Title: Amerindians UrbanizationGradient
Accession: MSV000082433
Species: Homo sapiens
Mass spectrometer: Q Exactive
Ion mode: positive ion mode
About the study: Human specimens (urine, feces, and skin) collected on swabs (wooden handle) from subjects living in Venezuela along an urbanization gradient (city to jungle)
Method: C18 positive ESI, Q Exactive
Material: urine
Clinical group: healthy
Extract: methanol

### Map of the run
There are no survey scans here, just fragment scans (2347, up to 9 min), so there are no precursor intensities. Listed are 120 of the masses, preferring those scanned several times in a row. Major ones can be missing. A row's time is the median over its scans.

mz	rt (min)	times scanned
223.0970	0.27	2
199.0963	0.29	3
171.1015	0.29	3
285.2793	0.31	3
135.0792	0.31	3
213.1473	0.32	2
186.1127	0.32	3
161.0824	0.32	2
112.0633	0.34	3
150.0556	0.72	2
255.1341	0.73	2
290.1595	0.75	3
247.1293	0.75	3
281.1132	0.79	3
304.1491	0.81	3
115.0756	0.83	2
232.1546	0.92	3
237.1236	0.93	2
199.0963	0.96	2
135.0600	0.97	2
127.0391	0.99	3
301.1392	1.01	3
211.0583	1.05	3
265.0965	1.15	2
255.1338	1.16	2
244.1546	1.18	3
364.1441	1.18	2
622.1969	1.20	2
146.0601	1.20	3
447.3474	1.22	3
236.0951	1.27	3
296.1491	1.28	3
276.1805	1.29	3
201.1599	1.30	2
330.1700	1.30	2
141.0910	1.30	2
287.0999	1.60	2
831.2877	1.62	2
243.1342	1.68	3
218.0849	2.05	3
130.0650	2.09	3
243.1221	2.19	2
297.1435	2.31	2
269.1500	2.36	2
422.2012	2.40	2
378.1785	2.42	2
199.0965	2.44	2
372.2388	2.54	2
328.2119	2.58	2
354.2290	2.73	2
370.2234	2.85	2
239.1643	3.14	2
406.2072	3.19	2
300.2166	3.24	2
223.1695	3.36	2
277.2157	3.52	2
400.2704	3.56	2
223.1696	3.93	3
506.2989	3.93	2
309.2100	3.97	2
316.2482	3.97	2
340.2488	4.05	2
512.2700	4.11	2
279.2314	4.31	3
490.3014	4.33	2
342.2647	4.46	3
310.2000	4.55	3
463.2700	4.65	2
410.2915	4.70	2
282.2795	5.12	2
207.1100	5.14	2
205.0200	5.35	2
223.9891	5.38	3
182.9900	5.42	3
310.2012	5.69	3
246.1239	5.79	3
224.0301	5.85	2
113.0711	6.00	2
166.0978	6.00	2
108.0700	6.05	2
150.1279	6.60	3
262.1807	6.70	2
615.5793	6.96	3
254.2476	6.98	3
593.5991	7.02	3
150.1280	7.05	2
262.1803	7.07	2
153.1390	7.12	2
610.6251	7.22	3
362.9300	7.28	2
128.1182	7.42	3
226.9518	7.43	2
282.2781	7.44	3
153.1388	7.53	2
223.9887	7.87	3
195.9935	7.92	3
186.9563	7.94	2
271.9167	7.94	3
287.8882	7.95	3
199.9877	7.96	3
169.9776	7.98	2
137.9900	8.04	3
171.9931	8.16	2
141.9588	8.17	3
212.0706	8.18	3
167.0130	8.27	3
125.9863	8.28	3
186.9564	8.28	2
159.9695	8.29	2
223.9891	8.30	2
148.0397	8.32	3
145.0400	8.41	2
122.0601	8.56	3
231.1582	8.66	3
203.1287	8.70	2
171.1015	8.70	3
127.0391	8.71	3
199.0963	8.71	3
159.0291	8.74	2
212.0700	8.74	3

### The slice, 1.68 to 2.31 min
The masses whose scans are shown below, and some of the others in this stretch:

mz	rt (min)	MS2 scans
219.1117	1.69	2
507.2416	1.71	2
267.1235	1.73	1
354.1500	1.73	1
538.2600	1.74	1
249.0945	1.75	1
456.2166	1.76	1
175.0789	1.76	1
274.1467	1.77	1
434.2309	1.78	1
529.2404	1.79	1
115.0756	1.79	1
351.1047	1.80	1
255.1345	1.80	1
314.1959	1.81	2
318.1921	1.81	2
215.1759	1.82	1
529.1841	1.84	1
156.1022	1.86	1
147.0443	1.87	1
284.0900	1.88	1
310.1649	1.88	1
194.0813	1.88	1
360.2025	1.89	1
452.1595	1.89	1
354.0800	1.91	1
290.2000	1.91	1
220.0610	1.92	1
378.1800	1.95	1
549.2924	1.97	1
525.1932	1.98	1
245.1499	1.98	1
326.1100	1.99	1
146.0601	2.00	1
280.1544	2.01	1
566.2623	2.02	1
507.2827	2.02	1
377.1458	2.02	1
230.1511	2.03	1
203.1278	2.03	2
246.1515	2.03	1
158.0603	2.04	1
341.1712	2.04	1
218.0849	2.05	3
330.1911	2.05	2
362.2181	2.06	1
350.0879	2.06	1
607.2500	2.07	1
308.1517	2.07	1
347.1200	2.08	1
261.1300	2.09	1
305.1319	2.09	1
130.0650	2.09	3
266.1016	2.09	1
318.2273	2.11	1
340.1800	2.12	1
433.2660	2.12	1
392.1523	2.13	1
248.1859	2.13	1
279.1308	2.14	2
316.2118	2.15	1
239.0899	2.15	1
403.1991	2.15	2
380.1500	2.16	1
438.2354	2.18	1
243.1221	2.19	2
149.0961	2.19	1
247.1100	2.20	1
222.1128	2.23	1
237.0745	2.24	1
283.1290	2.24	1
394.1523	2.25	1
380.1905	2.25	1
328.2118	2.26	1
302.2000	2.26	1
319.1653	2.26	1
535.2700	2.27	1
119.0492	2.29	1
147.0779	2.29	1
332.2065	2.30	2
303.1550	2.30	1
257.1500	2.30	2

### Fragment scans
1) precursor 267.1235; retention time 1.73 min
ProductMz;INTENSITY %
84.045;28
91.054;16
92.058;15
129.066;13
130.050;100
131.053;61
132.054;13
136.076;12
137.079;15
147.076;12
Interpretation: By mass alone: 147.076 C5H11N2O3+, 130.050 C5H8NO3+, 129.066 C5H9N2O2+, 91.054 C7H7+, 84.045 C4H6NO+. Commonly read as 91.054 (benzyl or tropylium), 84.045 (glutamate or glutamine fragment), though other structures fit. No confident formula. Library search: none.

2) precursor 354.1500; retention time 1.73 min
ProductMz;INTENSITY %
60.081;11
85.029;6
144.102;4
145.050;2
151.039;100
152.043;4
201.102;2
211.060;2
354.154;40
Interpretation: By mass alone: 85.029 C4H5O2+, 60.081 C3H10N+. No confident formula. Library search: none.

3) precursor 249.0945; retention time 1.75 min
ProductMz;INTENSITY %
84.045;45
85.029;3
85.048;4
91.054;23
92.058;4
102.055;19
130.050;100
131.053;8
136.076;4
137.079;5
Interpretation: By mass alone: 130.050 C5H8NO3+, 102.055 C4H8NO2+, 91.054 C7H7+, 84.045 C4H6NO+. Commonly read as 91.054 (benzyl or tropylium), 84.045 (glutamate or glutamine fragment), though other structures fit. No confident formula. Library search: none.

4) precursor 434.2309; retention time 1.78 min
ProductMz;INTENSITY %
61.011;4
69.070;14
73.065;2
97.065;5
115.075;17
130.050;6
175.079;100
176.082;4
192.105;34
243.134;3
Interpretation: By mass alone: 130.050 C5H8NO3+, 69.070 C5H9+. Tentative formulas, best first: C19H36N3O6S+ 0.12. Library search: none.

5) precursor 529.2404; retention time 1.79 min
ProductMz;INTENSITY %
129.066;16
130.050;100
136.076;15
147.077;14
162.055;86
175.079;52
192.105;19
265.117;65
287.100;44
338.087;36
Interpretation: By mass alone: 147.077 C5H11N2O3+, 130.050 C5H8NO3+, 129.066 C5H9N2O2+. No confident formula. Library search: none.

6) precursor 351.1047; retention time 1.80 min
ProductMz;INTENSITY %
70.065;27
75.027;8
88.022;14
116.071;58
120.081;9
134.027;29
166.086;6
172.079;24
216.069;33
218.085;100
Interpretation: Ion C13H23N2O5S2+, likely [M+H]+ of C13H22N2O5S2; structure open. (p = 0.72).
Possible structures for C13H22N2O5S2 [M+H]+ (probability): 0.11 CNC(CSSCC(C)C(=O)N1CCCC1C(=O)O)C(=O)O (in silico); 0.07 COC(=O)C(N)CSSCC(C)C(=O)N1CCCC1C(=O)O (in silico); 0.82 none of these
Peak assignments: 70.065: C4H8N+; 75.027: C3H7S+; 88.022: C3H6NS+; 116.071: C5H10NO2+; 120.081: C8H10N+; 134.027: C4H8NO2S+; 166.086: C9H12NO2+; 172.079: C8H14NOS+; 216.069: C9H14NO3S+; 218.085: C9H16NO3S+

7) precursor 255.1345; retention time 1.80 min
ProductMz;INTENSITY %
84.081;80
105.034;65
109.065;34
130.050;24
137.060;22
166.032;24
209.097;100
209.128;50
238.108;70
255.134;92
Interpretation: The ion is C12H19N2O4+. (p = 0.93).
Peak assignments: 84.081: C5H10N+; 105.034: C7H5O+; 109.065: C7H9O+; 130.050: C5H8NO3+; 137.060: C8H9O2+; 209.128: C11H17N2O2+; 238.108: C12H16NO4+; 255.134: precursor

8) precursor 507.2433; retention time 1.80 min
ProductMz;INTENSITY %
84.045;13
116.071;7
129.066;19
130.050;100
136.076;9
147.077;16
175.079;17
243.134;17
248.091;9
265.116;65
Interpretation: Tentative composition C22H36N4NaO8+. Another ion of the same compound would help confirm this. (p = 0.64).
Peak assignments: 84.045: C4H6NO+; 116.071: C5H10NO2+; 129.066: C5H9N2O2+; 130.050: C5H8NO3+; 136.076: C8H10NO+; 147.077: C5H11N2O3+; 243.134: C11H19N2O4+; 265.116: C11H18N2NaO4+

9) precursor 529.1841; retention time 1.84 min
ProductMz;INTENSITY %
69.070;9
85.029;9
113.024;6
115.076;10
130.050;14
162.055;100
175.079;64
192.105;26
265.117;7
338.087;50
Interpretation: By mass alone: 130.050 C5H8NO3+, 113.024 C5H5O3+, 85.029 C4H5O2+, 69.070 C5H9+. Tentative formulas, best first: C23H33N2O10S+ 0.10. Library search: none.

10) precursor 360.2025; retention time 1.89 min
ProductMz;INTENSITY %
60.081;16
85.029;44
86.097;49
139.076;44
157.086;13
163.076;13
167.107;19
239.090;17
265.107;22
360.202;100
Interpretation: Ion C17H30NO7+, likely [M+H]+ of C17H29NO7; structure open. (p = 0.90).
Peak assignments: 60.081: C3H10N+; 85.029: C4H5O2+; 86.097: C5H12N+; 139.076: C8H11O2+; 157.086: C8H13O3+; 163.076: C10H11O2+; 167.107: C10H15O2+; 265.107: C14H17O5+; 360.202: precursor

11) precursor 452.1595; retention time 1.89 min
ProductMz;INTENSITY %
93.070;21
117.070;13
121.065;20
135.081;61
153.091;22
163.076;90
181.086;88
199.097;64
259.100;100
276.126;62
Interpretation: Tentative composition C18H30NO10S+. (p = 0.63).
Peak assignments: 93.070: C7H9+; 117.070: C9H9+; 121.065: C8H9O+; 135.081: C9H11O+; 153.091: C9H13O2+; 163.076: C10H11O2+; 181.086: C10H13O3+; 199.097: C10H15O4+; 259.100: C12H19O4S+; 276.126: C12H22NO4S+

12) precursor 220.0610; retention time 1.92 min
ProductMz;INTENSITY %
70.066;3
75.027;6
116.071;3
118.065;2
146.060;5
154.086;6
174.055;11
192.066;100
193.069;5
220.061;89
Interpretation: Tentatively 4-hydroxy-8-methoxyquinoline-2-carboxylic acid, COc1cccc2c(O)cc(C(=O)O)nc12 (C11H9NO4, [M+H]+). (p = 0.55).
Possible structures for C11H9NO4 [M+H]+ (probability): 0.55 4-hydroxy-8-methoxyquinoline-2-carboxylic acid, COc1cccc2c(O)cc(C(=O)O)nc12; 0.45 none of these
Peak assignments: 146.060: C9H8NO+; 174.055: C10H8NO2+; 192.066: C10H10NO3+; 220.061: precursor

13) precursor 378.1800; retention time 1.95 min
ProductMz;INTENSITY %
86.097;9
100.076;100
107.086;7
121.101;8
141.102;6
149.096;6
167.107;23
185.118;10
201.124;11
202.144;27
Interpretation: By mass alone: 121.101 C9H13+, 107.086 C8H11+, 86.097 C5H12N+. No confident formula. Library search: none.

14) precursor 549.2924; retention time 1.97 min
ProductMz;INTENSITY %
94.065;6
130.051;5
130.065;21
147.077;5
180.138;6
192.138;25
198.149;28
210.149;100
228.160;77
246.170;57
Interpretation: By mass alone: 147.077 C5H11N2O3+, 130.065 C9H8N+, 94.065 C6H8N+. Commonly read as 130.065 (indole methylene), though other structures fit. Tentative formulas, best first: C27H41N4O8+ 0.11. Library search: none.

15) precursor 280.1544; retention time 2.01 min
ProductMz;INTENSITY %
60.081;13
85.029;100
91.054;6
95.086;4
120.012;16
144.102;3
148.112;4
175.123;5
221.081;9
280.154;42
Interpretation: Level 3: C15H22NO4 | [M]+ | Phenylacetyl-carnitine or isomer | C[N+](C)(C)CC(CC(=O)O)OC(=O)Cc1ccccc1.
Peak assignments: 60.081: C3H10N+; 85.029: C4H5O2+; 91.054: C7H7+; 144.102: C7H14NO2+; 221.081: C12H13O4+; 280.154: precursor

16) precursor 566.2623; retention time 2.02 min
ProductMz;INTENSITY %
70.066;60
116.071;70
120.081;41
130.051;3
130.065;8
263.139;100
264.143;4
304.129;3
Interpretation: Tentative composition C29H36N5O7+. (p = 0.77).
Peak assignments: 70.066: C4H8N+; 116.071: C5H10NO2+; 120.081: C8H10N+; 130.065: C9H8N+; 263.139: C14H19N2O3+

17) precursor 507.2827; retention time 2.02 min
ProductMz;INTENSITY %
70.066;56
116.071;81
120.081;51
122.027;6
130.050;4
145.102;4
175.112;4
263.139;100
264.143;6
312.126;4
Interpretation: By mass alone: 120.081 C8H10N+, 116.071 C5H10NO2+, 70.066 C4H8N+. Commonly read as 120.081 (phenylalanine immonium), 70.066 (proline immonium), though other structures fit. No confident formula. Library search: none.

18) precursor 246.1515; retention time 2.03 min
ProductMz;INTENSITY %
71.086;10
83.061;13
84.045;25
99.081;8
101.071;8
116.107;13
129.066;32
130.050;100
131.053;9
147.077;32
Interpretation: By mass alone: 84.045 C4H6NO+, 71.086 C5H11+. Commonly read as 84.045 (glutamate or glutamine fragment), though other structures fit. No confident formula. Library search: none.

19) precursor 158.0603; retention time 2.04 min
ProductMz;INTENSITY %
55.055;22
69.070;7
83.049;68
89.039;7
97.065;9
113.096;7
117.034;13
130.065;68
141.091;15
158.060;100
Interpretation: Tentative composition C10H8NO+.

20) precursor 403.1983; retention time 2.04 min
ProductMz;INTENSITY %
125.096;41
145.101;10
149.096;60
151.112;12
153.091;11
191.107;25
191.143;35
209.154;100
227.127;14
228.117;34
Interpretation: Ion C19H31O9+, likely [M+H]+ of C19H30O9; structure open. (p = 0.85).
Peak assignments: 125.096: C8H13O+; 145.101: C11H13+; 149.096: C10H13O+; 151.112: C10H15O+; 153.091: C9H13O2+; 191.107: C12H15O2+; 191.143: C13H19O+; 209.154: C13H21O2+; 227.127: C12H19O4+

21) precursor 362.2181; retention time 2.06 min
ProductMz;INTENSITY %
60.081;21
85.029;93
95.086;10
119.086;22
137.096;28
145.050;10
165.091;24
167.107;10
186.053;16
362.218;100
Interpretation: Tentatively the lipid CAR 10:1;O3 (C17H31NO7, [M+H]+). (p = 0.52).
Peak assignments: 60.081: C3H10N+; 85.029: C4H5O2+; 95.086: C7H11+; 119.086: C9H11+; 137.096: C9H13O+; 145.050: C6H9O4+; 165.091: C10H13O2+; 167.107: C10H15O2+; 186.053: C8H10O5+•; 362.218: precursor

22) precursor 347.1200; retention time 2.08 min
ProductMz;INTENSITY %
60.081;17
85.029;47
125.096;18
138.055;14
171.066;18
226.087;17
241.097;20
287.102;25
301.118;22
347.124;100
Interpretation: By mass alone: 85.029 C4H5O2+, 60.081 C3H10N+. Commonly read as 85.029 (the acylcarnitine marker), though other structures fit. No confident formula. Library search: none.

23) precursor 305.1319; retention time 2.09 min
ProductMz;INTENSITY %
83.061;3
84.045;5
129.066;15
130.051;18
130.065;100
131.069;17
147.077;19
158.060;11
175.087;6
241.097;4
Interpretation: By mass alone: 147.077 C5H11N2O3+, 130.065 C9H8N+, 129.066 C5H9N2O2+, 84.045 C4H6NO+. Commonly read as 130.065 (indole methylene), though other structures fit. No confident formula. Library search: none.

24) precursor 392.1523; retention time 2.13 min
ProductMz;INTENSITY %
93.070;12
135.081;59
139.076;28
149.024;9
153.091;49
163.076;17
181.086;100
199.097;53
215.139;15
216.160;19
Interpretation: By mass alone: 93.070 C7H9+. Tentative formulas, best first: C20H26NO5S+ 0.33. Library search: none.

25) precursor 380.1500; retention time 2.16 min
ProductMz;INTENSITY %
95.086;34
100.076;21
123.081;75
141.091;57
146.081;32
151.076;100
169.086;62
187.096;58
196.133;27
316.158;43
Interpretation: By mass alone: 146.081 C6H12NO3+, 95.086 C7H11+. No confident formula. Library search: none.

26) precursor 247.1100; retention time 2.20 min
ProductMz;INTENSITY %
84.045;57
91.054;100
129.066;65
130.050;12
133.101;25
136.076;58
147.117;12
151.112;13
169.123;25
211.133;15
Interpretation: Ion C13H15N2O3+, likely [M+H]+ of C13H14N2O3; structure open. (p = 0.82).
Peak assignments: 84.045: C4H6NO+; 91.054: C7H7+; 129.066: C5H9N2O2+; 130.050: C5H8NO3+; 133.101: C10H13+; 136.076: C8H10NO+; 147.117: C11H15+; 151.112: C10H15O+

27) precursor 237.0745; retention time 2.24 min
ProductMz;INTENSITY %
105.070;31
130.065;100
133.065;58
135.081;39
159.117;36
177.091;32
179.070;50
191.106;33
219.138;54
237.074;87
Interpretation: Tentative composition C10H14NaO5+.

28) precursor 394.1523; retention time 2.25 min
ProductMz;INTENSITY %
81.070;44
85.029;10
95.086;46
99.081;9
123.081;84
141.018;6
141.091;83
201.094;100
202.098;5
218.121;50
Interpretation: Losses from the precursor: C6H8O6 to 218.121. By mass alone: 95.086 C7H11+, 85.029 C4H5O2+, 81.070 C6H9+. No confident formula. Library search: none.

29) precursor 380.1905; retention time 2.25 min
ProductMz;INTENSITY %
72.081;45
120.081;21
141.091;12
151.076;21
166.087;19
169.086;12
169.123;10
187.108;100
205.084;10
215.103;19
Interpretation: Tentative composition C16H30NO9+. A better scan would help confirm this. (p = 0.68).
Peak assignments: 141.091: C8H13O2+; 151.076: C9H11O2+; 166.087: C9H12NO2+; 169.086: C9H13O3+; 169.123: C10H17O2+

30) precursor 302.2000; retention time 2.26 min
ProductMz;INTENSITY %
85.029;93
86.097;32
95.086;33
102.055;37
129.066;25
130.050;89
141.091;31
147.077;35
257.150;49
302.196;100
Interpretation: By mass alone: 102.055 C4H8NO2+, 95.086 C7H11+, 86.097 C5H12N+, 85.029 C4H5O2+. Commonly read as 86.097 (leucine or isoleucine immonium), though other structures fit. No confident formula. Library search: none.

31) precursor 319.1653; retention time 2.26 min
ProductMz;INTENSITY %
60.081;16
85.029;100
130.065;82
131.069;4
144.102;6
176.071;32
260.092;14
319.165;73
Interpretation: Tentatively C[N+](C)(C)CC(CC(=O)[O-])OC(=O)Cc1c[nH]c2ccccc12 (C17H22N2O4, [M+H]+). (p = 0.63).
Possible structures for C17H22N2O4 [M+H]+ (probability): 0.63 C[N+](C)(C)CC(CC(=O)[O-])OC(=O)Cc1c[nH]c2ccccc12; 0.37 none of these
Peak assignments: 60.081: C3H10N+; 85.029: C4H5O2+; 130.065: C9H8N+; 144.102: C7H14NO2+; 176.071: C10H10NO2+; 260.092: C14H14NO4+; 319.165: precursor

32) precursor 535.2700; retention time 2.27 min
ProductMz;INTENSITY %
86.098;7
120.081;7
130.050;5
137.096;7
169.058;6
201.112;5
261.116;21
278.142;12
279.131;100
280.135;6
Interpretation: By mass alone: 130.050 C5H8NO3+, 120.081 C8H10N+. No confident formula. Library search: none.

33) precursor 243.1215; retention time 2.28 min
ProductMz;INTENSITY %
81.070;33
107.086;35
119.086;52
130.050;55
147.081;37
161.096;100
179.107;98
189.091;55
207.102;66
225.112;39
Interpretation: Losses from the precursor: H2O to 225.112. By mass alone: 119.086 C9H11+, 107.086 C8H11+, 81.070 C6H9+. No confident formula. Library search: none.

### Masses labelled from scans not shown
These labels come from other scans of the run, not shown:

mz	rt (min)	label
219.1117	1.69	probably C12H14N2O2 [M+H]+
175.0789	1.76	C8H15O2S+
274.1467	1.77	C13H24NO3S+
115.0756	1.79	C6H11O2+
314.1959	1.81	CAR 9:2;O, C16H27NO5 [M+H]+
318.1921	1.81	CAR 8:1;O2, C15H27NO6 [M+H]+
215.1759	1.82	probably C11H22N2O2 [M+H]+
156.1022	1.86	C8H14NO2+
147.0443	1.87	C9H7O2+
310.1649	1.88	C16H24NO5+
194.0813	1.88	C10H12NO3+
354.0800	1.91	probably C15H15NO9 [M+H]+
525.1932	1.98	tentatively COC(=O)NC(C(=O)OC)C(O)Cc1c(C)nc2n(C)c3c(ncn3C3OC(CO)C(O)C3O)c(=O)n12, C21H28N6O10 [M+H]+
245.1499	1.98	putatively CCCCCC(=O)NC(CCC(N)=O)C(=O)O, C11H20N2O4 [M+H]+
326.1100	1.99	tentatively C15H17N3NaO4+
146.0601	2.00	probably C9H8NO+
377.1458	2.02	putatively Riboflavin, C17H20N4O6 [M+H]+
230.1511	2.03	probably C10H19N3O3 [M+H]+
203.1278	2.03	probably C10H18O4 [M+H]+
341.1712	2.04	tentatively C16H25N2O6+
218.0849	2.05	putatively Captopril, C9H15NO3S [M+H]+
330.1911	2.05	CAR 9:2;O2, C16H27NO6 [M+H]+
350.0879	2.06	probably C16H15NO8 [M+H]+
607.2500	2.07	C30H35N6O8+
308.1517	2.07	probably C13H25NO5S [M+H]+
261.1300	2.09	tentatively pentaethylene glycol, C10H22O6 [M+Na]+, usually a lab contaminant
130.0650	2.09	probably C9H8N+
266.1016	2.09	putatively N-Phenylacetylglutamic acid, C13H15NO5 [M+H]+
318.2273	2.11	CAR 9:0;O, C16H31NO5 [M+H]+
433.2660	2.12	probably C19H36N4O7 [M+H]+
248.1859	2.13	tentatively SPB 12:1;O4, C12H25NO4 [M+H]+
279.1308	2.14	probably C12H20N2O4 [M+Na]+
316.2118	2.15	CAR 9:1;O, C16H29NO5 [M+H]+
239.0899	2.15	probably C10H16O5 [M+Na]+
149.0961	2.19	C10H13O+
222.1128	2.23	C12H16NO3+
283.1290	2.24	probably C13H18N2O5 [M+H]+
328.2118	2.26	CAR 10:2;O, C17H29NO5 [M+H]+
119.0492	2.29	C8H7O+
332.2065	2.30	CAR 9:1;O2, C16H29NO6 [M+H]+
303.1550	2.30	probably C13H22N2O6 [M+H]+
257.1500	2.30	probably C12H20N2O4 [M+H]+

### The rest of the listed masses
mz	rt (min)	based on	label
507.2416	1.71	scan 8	tentatively C22H36N4NaO8+
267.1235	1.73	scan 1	unknown
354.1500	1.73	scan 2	unknown
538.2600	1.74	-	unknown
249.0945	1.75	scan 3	unknown
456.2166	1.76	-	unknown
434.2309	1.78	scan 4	unknown
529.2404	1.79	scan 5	unknown
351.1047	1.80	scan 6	probably C13H22N2O5S2 [M+H]+
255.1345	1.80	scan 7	C12H19N2O4+
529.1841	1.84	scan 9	unknown
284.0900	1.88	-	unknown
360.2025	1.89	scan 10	probably C17H29NO7 [M+H]+
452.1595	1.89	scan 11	tentatively C18H30NO10S+
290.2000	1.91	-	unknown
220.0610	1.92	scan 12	tentatively 4-hydroxy-8-methoxyquinoline-2-carboxylic acid, C11H9NO4 [M+H]+
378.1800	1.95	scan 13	unknown
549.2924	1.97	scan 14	unknown
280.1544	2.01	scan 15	tentatively Phenylacetyl-carnitine or an isomer, C15H22NO4 [M]+
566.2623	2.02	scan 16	tentatively C29H36N5O7+
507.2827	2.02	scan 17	unknown
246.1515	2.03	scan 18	unknown
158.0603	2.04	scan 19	tentatively C10H8NO+
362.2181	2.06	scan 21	tentatively CAR 10:1;O3, C17H31NO7 [M+H]+
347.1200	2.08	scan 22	unknown
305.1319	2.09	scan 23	unknown
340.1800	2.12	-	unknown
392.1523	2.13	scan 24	unknown
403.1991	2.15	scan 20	probably C19H30O9 [M+H]+
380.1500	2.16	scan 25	unknown
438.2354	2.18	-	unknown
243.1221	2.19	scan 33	unknown
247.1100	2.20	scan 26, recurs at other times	probably C13H14N2O3 [M+H]+ (perhaps background, or a peak's tail)
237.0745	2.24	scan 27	tentatively C10H14NaO5+
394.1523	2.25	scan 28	unknown
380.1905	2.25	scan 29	tentatively C16H30NO9+
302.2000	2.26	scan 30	unknown
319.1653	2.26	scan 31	tentatively C[N+](C)(C)CC(CC(=O)[O-])OC(=O)Cc1c[nH]c2ccccc12, C17H22N2O4 [M+H]+
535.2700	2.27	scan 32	unknown
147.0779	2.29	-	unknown